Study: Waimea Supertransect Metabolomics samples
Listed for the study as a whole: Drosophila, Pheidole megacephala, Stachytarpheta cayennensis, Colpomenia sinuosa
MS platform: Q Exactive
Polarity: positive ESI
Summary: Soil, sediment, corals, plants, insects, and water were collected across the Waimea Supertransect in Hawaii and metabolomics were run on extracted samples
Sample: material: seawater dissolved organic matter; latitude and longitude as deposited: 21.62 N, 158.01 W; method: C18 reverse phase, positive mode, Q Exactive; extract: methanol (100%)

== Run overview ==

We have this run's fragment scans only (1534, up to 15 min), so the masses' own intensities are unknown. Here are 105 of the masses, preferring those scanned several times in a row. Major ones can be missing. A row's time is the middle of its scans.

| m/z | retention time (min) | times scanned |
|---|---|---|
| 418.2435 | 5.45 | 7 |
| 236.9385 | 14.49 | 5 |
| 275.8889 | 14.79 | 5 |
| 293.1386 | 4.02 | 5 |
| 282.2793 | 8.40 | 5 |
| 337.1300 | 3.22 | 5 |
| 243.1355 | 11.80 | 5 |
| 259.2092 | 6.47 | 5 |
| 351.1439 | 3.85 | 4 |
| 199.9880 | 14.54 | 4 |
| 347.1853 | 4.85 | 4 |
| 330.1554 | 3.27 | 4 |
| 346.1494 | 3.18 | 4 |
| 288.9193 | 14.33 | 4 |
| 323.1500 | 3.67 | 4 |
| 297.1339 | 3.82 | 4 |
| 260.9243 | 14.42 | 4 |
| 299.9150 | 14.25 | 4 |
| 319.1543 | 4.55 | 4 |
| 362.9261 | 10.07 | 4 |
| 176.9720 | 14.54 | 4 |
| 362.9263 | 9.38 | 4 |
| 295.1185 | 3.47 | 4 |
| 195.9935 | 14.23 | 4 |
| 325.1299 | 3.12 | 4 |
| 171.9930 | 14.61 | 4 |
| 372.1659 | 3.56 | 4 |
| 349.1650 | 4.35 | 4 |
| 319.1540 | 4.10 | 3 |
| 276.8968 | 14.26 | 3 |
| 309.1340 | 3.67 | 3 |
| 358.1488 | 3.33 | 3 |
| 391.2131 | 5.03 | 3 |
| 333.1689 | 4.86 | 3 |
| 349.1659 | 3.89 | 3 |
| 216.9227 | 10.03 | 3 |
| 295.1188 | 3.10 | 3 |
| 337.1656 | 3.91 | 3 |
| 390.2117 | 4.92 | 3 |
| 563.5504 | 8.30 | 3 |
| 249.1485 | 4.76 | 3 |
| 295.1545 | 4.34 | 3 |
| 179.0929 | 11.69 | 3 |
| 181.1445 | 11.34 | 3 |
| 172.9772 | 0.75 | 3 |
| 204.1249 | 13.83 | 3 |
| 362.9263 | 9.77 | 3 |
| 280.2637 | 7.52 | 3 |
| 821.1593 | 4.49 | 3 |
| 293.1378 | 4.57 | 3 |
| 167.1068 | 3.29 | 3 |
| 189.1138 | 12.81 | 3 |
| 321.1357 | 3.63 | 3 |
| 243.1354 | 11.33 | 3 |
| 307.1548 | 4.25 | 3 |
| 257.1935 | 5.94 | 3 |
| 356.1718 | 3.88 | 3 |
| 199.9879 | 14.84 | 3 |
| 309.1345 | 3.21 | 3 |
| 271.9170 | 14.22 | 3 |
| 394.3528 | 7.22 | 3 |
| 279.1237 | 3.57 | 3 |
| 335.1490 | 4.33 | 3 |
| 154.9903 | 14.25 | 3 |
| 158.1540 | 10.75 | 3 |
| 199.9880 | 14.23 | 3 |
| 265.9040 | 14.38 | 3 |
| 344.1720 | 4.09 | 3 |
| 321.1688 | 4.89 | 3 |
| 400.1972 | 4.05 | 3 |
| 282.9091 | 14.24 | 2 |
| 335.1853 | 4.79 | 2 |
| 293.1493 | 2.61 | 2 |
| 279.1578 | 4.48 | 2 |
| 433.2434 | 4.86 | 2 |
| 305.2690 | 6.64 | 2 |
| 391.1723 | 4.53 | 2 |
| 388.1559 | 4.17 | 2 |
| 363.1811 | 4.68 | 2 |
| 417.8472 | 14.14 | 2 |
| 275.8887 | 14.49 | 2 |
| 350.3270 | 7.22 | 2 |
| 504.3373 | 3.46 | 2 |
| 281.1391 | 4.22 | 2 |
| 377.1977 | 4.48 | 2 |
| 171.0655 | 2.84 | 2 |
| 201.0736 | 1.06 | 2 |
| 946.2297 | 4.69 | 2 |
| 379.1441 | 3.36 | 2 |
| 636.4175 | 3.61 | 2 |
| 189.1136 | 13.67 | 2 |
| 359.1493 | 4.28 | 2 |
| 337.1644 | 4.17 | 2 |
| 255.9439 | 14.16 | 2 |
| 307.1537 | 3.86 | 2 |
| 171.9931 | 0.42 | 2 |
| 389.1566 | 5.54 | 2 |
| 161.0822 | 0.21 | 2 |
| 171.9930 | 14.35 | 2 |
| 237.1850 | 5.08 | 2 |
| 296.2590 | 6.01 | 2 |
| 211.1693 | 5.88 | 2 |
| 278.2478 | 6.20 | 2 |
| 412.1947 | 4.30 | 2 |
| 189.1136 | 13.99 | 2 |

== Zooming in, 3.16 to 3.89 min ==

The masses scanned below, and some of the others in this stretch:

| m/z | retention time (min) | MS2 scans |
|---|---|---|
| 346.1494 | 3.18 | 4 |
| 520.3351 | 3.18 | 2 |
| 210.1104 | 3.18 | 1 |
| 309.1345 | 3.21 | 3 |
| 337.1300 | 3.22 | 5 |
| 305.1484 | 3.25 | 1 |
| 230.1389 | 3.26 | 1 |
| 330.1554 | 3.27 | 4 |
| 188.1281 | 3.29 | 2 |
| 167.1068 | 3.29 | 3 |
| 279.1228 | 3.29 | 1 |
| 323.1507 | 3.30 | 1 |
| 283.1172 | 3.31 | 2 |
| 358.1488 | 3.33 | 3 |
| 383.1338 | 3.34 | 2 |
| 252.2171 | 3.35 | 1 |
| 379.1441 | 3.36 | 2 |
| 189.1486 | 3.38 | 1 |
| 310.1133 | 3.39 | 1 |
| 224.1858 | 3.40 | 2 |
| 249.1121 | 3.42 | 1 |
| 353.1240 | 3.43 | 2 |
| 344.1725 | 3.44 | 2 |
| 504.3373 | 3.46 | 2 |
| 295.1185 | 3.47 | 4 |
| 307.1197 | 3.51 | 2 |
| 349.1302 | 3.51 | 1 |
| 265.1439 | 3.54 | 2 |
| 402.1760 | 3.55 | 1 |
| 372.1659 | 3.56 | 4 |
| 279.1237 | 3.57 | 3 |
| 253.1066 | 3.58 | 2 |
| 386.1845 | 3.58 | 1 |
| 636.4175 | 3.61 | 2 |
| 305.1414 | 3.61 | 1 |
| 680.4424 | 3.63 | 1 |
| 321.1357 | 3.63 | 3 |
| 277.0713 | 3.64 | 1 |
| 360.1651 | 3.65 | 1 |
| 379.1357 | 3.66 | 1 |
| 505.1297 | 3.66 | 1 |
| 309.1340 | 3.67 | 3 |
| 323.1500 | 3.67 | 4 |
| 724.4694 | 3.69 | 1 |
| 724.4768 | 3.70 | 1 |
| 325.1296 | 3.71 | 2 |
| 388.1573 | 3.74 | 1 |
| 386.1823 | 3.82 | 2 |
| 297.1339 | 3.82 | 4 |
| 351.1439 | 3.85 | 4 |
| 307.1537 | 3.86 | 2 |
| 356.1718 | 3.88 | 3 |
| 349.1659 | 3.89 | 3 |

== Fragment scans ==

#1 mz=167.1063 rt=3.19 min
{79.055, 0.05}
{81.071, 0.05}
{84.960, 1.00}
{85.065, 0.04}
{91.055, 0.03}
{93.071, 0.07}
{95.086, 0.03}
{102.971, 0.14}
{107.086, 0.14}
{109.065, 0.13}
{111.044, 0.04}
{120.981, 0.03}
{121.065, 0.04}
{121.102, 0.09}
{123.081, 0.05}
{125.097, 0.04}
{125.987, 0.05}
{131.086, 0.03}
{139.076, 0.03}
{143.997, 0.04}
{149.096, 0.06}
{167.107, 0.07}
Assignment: Likely formula C10H14O2 ([M+H]+, ion C10H15O2+). Much of the strong signal is not assigned to this ion.

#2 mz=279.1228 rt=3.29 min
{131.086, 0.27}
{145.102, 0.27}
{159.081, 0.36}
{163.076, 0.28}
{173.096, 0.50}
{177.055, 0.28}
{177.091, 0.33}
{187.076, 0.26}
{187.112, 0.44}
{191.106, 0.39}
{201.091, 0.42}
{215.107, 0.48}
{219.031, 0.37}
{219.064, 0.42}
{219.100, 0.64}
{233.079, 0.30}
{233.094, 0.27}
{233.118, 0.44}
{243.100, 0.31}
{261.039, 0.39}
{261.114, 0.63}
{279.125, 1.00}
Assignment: Ion formula C15H19O5+; adduct and structure open. (p = 1.00).
Assigned peaks:
279.125 C15H19O5+ precursor
261.114 C15H17O4+ (loss of H2O)
233.118 C14H17O3+ (loss of CH2O2)
215.107 C14H15O2+ (loss of CH2O2 + H2O)
187.112 C13H15O+ (loss of C2H4O4)
187.076 C12H11O2+ (loss of C3H8O3)
177.091 C11H13O2+
177.055 C10H9O3+
173.096 C12H13O+
163.076 C10H11O2+
159.081 C11H11O+
145.102 C11H13+
131.086 C10H11+

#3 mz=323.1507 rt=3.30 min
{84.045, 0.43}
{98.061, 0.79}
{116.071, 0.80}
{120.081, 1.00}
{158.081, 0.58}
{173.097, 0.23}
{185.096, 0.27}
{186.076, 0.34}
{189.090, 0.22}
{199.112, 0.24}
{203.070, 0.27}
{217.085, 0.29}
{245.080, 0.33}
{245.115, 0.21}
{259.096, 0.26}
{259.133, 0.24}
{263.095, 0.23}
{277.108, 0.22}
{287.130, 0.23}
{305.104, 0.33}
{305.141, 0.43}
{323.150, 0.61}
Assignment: Precursor loses H2O to 305.141. Formula candidates: C18H19N4O2+, score 0.67. Top candidate: [M+H]+ of C18H18N4O2. Under C18H19N4O2+: assigned ions: 305.141 C18H17N4O+, 287.130 C18H15N4+, 263.095 C15H11N4O+, 199.112 C14H15O+, 173.097 C12H13O+, 120.081 C8H10N+, 116.071 C5H10NO2+, 98.061 C5H8NO+, 84.045 C4H6NO+.

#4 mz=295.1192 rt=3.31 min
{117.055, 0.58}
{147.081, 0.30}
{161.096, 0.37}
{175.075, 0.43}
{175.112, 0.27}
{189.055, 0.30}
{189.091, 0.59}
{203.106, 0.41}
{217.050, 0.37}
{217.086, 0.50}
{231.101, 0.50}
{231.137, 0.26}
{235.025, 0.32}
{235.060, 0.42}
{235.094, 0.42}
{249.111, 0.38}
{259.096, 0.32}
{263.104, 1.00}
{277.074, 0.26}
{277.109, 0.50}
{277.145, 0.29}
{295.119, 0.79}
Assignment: Likely formula C15H18O6 ([M+H]+, ion C15H19O6+). This scan alone may not settle the call. (p = 0.72).
Assigned peaks:
295.119 C15H19O6+ precursor
277.109 C15H17O5+ (loss of H2O)
235.060 C12H11O5+ (loss of C3H8O)
217.050 C12H9O4+
189.091 C12H13O2+
189.055 C11H9O3+
175.112 C12H15O+
175.075 C11H11O2+
161.096 C11H13O+
147.081 C10H11O+
117.055 C5H9O3+

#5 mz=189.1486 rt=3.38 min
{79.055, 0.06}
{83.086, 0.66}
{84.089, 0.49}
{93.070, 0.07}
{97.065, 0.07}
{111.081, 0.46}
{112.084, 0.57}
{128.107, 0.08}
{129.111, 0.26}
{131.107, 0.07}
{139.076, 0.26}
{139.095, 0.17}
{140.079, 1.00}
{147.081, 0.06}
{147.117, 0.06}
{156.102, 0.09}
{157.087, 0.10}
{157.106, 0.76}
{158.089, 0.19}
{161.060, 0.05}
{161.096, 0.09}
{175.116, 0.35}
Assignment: Ion formula C10H21O3+; adduct and structure open. This ion alone may not settle the call. Much of the strong signal is not assigned to this ion.

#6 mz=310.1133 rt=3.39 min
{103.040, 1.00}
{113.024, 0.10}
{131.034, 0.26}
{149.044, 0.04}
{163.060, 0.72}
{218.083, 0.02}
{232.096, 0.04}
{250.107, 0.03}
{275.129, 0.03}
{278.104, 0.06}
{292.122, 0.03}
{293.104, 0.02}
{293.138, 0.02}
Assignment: Likely formula C11H16O9 ([M+NH4]+, ion C11H20NO9+). (p = 0.87).
Assigned peaks:
163.060 C6H11O5+
131.034 C5H7O4+
113.024 C5H5O3+
103.040 C4H7O3+

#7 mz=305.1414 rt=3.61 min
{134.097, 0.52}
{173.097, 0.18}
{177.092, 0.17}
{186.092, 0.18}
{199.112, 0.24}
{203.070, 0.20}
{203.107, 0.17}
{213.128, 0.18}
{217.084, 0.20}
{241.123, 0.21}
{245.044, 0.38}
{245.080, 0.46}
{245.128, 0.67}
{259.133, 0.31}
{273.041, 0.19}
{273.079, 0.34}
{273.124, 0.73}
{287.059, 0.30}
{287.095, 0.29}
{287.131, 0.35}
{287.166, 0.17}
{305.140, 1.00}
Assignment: Reads as metal adduct ion. (p = 0.52)

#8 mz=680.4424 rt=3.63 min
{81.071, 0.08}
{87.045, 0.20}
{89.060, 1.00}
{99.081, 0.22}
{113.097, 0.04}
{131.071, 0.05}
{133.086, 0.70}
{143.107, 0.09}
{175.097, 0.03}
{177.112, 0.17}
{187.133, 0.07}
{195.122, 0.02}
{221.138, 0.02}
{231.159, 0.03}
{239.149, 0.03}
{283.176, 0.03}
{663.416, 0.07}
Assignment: Tentatively OCCOCCOCCOCCOCCOCCOCCCCOCCOCCOCCOCCOCCOCCOCCO or a related isomer (C30H62O15, [M+NH4]+). (p = 0.52). Likely class: Organooxygen compounds.
Assigned peaks:
187.133 C10H19O3+
177.112 C8H17O4+
143.107 C8H15O2+
133.086 C6H13O3+
131.071 C6H11O3+
113.097 C7H13O+
99.081 C6H11O+
89.060 C4H9O2+
87.045 C4H7O2+
81.071 C6H9+

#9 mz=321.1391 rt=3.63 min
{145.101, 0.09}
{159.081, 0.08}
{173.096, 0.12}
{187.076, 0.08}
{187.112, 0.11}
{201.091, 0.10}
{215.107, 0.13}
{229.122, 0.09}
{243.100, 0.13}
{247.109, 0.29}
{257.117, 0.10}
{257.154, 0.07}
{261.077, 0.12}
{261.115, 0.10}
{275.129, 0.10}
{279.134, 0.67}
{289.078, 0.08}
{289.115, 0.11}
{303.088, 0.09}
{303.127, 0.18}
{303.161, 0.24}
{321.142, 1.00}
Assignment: Precursor loses CH4O to 289.115.

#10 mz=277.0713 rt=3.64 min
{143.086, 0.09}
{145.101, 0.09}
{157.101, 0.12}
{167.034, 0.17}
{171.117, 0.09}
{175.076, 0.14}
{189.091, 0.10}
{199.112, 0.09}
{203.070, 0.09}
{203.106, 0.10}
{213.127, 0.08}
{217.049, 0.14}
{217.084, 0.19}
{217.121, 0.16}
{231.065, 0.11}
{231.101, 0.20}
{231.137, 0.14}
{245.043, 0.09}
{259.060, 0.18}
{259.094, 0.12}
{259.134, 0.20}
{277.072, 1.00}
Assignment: Best ion formula, uncertain: C14H13O6+.

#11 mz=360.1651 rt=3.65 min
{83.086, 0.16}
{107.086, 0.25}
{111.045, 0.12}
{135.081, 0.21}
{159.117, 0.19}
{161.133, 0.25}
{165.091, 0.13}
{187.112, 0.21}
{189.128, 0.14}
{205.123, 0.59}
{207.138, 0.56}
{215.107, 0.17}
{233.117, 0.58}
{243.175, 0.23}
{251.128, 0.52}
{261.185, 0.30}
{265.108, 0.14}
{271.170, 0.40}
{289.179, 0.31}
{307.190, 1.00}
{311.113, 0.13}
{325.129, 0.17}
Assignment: Likely formula C16H22O8 ([M+NH4]+, ion C16H26NO8+). (p = 0.93).
Assigned peaks:
325.129 C16H21O7+ (loss of H2O + NH3)
311.113 C15H19O7+
265.108 C14H17O5+
251.128 C14H19O4+
233.117 C14H17O3+
215.107 C14H15O2+
207.138 C13H19O2+
205.123 C13H17O2+
189.128 C13H17O+
187.112 C13H15O+
165.091 C10H13O2+
161.133 C12H17+
159.117 C12H15+
135.081 C9H11O+
111.045 C6H7O2+
107.086 C8H11+
83.086 C6H11+

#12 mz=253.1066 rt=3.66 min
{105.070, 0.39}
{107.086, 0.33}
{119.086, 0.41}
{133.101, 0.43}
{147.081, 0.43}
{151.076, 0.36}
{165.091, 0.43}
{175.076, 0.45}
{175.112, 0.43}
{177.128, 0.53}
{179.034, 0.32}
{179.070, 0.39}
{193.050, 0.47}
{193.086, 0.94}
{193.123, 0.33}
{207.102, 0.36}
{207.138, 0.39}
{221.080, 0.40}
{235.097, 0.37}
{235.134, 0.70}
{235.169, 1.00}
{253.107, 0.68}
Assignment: Best ion formula, uncertain: C13H17O5+. (p = 0.85).
Assigned peaks:
253.107 C13H17O5+ precursor
235.097 C13H15O4+ (loss of H2O)
207.102 C12H15O3+ (loss of CH2O2)
193.086 C11H13O3+ (loss of C2H4O2)
193.050 C10H9O4+ (loss of C3H8O)
179.070 C10H11O3+ (loss of C3H6O2)
179.034 C9H7O4+ (loss of C4H10O)
175.112 C12H15O+ (loss of CH2O4)
175.076 C11H11O2+ (loss of C2H6O3)
165.091 C10H13O2+ (loss of C3H4O3)
151.076 C9H11O2+
147.081 C10H11O+
133.101 C10H13+
119.086 C9H11+
107.086 C8H11+
105.070 C8H9+

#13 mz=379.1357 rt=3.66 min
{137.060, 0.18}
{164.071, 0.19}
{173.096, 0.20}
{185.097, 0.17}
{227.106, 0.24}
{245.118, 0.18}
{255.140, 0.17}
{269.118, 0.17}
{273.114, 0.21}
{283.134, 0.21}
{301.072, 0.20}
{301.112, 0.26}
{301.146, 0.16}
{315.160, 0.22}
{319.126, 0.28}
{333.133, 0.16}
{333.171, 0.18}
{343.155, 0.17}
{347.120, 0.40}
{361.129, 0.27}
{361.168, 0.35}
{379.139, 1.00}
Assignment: Ion formula C17H24NaO8+; adduct and structure open. This scan alone may not settle the call.

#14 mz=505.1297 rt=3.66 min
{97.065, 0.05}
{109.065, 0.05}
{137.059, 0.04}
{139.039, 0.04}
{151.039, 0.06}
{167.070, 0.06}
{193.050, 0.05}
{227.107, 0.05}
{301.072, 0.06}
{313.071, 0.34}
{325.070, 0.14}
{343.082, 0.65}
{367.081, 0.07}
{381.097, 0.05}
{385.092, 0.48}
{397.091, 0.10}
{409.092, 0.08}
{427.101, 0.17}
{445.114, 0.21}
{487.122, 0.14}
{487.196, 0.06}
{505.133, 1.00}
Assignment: Precursor loses H2O to 487.122. Low-mass fragments fit 109.065 C7H9O+, 97.065 C6H9O+.

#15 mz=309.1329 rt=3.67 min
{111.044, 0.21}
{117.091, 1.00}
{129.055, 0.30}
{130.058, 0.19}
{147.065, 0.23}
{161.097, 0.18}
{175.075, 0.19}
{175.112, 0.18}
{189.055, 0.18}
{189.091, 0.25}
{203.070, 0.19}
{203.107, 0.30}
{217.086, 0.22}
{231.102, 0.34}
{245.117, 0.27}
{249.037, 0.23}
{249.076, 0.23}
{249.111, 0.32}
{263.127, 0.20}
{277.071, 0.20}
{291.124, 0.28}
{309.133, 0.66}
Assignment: Precursor loses H2O to 291.124, CH2O2 + H2O to 245.117. Low-mass fragments fit 117.091 C6H13O2+, 111.044 C6H7O2+.

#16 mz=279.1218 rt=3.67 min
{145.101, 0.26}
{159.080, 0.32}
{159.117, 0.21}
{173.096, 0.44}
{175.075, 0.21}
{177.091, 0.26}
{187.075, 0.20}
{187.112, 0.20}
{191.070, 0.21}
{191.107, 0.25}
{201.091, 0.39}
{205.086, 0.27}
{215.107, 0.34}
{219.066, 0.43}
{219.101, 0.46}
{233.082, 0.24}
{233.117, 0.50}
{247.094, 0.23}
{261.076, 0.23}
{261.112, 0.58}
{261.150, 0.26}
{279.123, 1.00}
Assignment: Ion formula C15H19O5+; adduct and structure open. (p = 1.00).
Assigned peaks:
279.123 C15H19O5+ precursor
233.117 C14H17O3+ (loss of CH2O2)
233.082 C13H13O4+ (loss of C2H6O)
219.066 C12H11O4+ (loss of C3H8O)
215.107 C14H15O2+ (loss of CH2O2 + H2O)
201.091 C13H13O2+ (loss of C2H6O3)
191.107 C12H15O2+ (loss of C3H4O3)
191.070 C11H11O3+ (loss of C4H8O2)
187.112 C13H15O+ (loss of C2H4O4)
187.075 C12H11O2+ (loss of C3H8O3)
177.091 C11H13O2+
173.096 C12H13O+
159.117 C12H15+
159.080 C11H11O+
145.101 C11H13+

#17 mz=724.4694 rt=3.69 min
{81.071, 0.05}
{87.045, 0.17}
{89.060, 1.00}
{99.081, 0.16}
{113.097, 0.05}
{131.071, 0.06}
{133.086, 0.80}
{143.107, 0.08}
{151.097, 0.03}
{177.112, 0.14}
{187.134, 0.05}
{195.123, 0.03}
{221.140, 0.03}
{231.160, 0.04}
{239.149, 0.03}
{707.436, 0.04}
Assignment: Best ion formula, uncertain: C32H70NO16+. (p = 0.59).
Assigned peaks:
187.134 C10H19O3+
177.112 C8H17O4+
143.107 C8H15O2+
133.086 C6H13O3+
131.071 C6H11O3+
113.097 C7H13O+
99.081 C6H11O+
89.060 C4H9O2+
87.045 C4H7O2+
81.071 C6H9+
Ranked candidates for C32H66O16 [M+NH4]+:
OCCOCCOCCOCCOCCOCCOCCOCCCCOCCOCCOCCOCCOCCOCCOCCO (in silico) 0.11
CCOCCOCCOCCOCCOCCOCCOCCOCCOCCOCCOCCOCCOCCOCCOCCO 0.04
other 0.85

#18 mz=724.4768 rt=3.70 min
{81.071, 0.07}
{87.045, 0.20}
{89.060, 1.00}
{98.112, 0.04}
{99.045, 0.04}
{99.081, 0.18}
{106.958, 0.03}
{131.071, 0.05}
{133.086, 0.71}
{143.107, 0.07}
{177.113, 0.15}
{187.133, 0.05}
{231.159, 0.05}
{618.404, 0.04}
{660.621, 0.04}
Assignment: Low-mass fragments fit 99.081 C6H11O+, 89.060 C4H9O2+, 87.045 C4H7O2+, 81.071 C6H9+.

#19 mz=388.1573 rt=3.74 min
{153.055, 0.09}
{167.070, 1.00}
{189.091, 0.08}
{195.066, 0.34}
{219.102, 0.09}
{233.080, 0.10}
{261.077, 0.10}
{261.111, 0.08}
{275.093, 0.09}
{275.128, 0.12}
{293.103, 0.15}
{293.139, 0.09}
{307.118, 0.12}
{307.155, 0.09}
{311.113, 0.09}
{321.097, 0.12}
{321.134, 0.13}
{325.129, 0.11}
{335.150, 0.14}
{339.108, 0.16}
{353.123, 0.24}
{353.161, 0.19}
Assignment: No confident match or formula.

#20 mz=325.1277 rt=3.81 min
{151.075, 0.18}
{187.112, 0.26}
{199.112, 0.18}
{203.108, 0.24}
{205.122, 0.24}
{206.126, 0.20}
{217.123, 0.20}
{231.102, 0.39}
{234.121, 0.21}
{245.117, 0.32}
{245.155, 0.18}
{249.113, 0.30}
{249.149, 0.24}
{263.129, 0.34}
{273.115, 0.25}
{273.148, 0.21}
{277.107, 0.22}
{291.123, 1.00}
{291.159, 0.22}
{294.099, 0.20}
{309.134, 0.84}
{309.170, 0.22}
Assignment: Best ion formula, uncertain: C16H21O7+.

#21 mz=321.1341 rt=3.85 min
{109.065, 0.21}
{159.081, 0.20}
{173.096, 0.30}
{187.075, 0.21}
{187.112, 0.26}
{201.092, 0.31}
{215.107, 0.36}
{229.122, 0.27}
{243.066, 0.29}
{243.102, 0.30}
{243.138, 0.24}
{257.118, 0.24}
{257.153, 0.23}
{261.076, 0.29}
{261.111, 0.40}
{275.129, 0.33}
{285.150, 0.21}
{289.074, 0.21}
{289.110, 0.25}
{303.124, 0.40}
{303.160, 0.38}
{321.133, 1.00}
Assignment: Ion formula C17H21O6+; adduct and structure open. (p = 1.00).
Assigned peaks:
321.133 C17H21O6+ precursor
303.124 C17H19O5+ (loss of H2O)
275.129 C16H19O4+ (loss of CH2O2)
261.076 C14H13O5+ (loss of C3H8O)
257.118 C16H17O3+ (loss of CH2O2 + H2O)
243.138 C16H19O2+ (loss of CH2O4)
243.102 C15H15O3+ (loss of C2H6O3)
243.066 C14H11O4+
215.107 C14H15O2+
201.092 C13H13O2+
187.112 C13H15O+
173.096 C12H13O+
159.081 C11H11O+
109.065 C7H9O+

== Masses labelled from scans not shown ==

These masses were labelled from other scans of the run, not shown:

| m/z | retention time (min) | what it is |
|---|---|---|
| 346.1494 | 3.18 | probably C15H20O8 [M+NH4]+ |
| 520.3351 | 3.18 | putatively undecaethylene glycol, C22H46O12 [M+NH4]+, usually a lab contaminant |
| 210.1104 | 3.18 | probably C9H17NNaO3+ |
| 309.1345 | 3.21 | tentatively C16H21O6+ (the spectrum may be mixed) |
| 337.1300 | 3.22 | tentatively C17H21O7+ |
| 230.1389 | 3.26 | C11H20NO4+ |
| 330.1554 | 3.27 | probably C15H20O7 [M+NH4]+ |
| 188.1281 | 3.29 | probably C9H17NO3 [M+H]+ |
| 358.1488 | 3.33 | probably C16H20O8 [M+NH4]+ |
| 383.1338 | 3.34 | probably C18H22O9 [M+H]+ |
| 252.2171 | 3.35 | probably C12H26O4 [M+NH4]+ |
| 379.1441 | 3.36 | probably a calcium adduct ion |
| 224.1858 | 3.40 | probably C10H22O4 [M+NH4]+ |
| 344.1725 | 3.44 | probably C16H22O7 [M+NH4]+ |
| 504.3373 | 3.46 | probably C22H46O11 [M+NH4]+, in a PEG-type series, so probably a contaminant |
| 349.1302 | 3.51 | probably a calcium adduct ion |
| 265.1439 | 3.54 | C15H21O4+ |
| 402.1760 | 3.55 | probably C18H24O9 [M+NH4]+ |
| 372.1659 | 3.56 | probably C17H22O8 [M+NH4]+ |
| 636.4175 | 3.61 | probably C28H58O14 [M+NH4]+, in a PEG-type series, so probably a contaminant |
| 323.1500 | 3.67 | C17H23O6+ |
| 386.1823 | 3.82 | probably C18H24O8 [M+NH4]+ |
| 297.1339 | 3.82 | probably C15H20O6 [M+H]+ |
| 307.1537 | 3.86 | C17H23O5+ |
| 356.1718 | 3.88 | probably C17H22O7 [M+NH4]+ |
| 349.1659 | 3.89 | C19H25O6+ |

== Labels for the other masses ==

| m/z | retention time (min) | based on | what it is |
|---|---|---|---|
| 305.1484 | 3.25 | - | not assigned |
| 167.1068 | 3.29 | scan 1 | probably C10H14O2 [M+H]+ (the spectrum may be mixed) |
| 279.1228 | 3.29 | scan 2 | C15H19O5+ |
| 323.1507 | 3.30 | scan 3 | not assigned |
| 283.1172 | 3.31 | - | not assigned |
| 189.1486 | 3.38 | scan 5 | probably C10H21O3+ (the spectrum may be mixed) |
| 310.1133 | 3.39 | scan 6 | probably C11H16O9 [M+NH4]+ |
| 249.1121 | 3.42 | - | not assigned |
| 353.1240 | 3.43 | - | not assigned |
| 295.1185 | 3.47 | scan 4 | probably C15H18O6 [M+H]+ |
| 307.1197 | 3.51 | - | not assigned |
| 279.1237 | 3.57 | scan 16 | C15H19O5+ |
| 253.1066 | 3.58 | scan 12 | tentatively C13H17O5+ |
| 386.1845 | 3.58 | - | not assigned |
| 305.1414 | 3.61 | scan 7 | probably a metal adduct ion |
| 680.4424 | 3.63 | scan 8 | tentatively OCCOCCOCCOCCOCCOCCOCCCCOCCOCCOCCOCCOCCOCCOCCO or an isomer, C30H62O15 [M+NH4]+, usually a lab contaminant |
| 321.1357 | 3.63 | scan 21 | C17H21O6+ |
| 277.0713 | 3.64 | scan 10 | tentatively C14H13O6+ |
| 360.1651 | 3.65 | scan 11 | probably C16H22O8 [M+NH4]+ |
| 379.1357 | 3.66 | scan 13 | probably C17H24NaO8+ |
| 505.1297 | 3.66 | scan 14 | not assigned |
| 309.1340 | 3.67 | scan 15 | not assigned |
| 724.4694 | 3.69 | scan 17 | tentatively C32H70NO16+, in a PEG-type series, so probably a contaminant |
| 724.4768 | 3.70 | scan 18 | not assigned |
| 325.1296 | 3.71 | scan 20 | tentatively C16H21O7+ |
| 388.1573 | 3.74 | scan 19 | not assigned |
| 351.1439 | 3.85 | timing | probably [M+H-H2O]+ of the molecule that gives 386.1823 (C18H24O8) |

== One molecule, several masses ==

- At 3.82 min, 2 masses probably come from one molecule, C18H24O8: 386.1823 [M+NH4]+ and 351.1439 [M+H-H2O]+.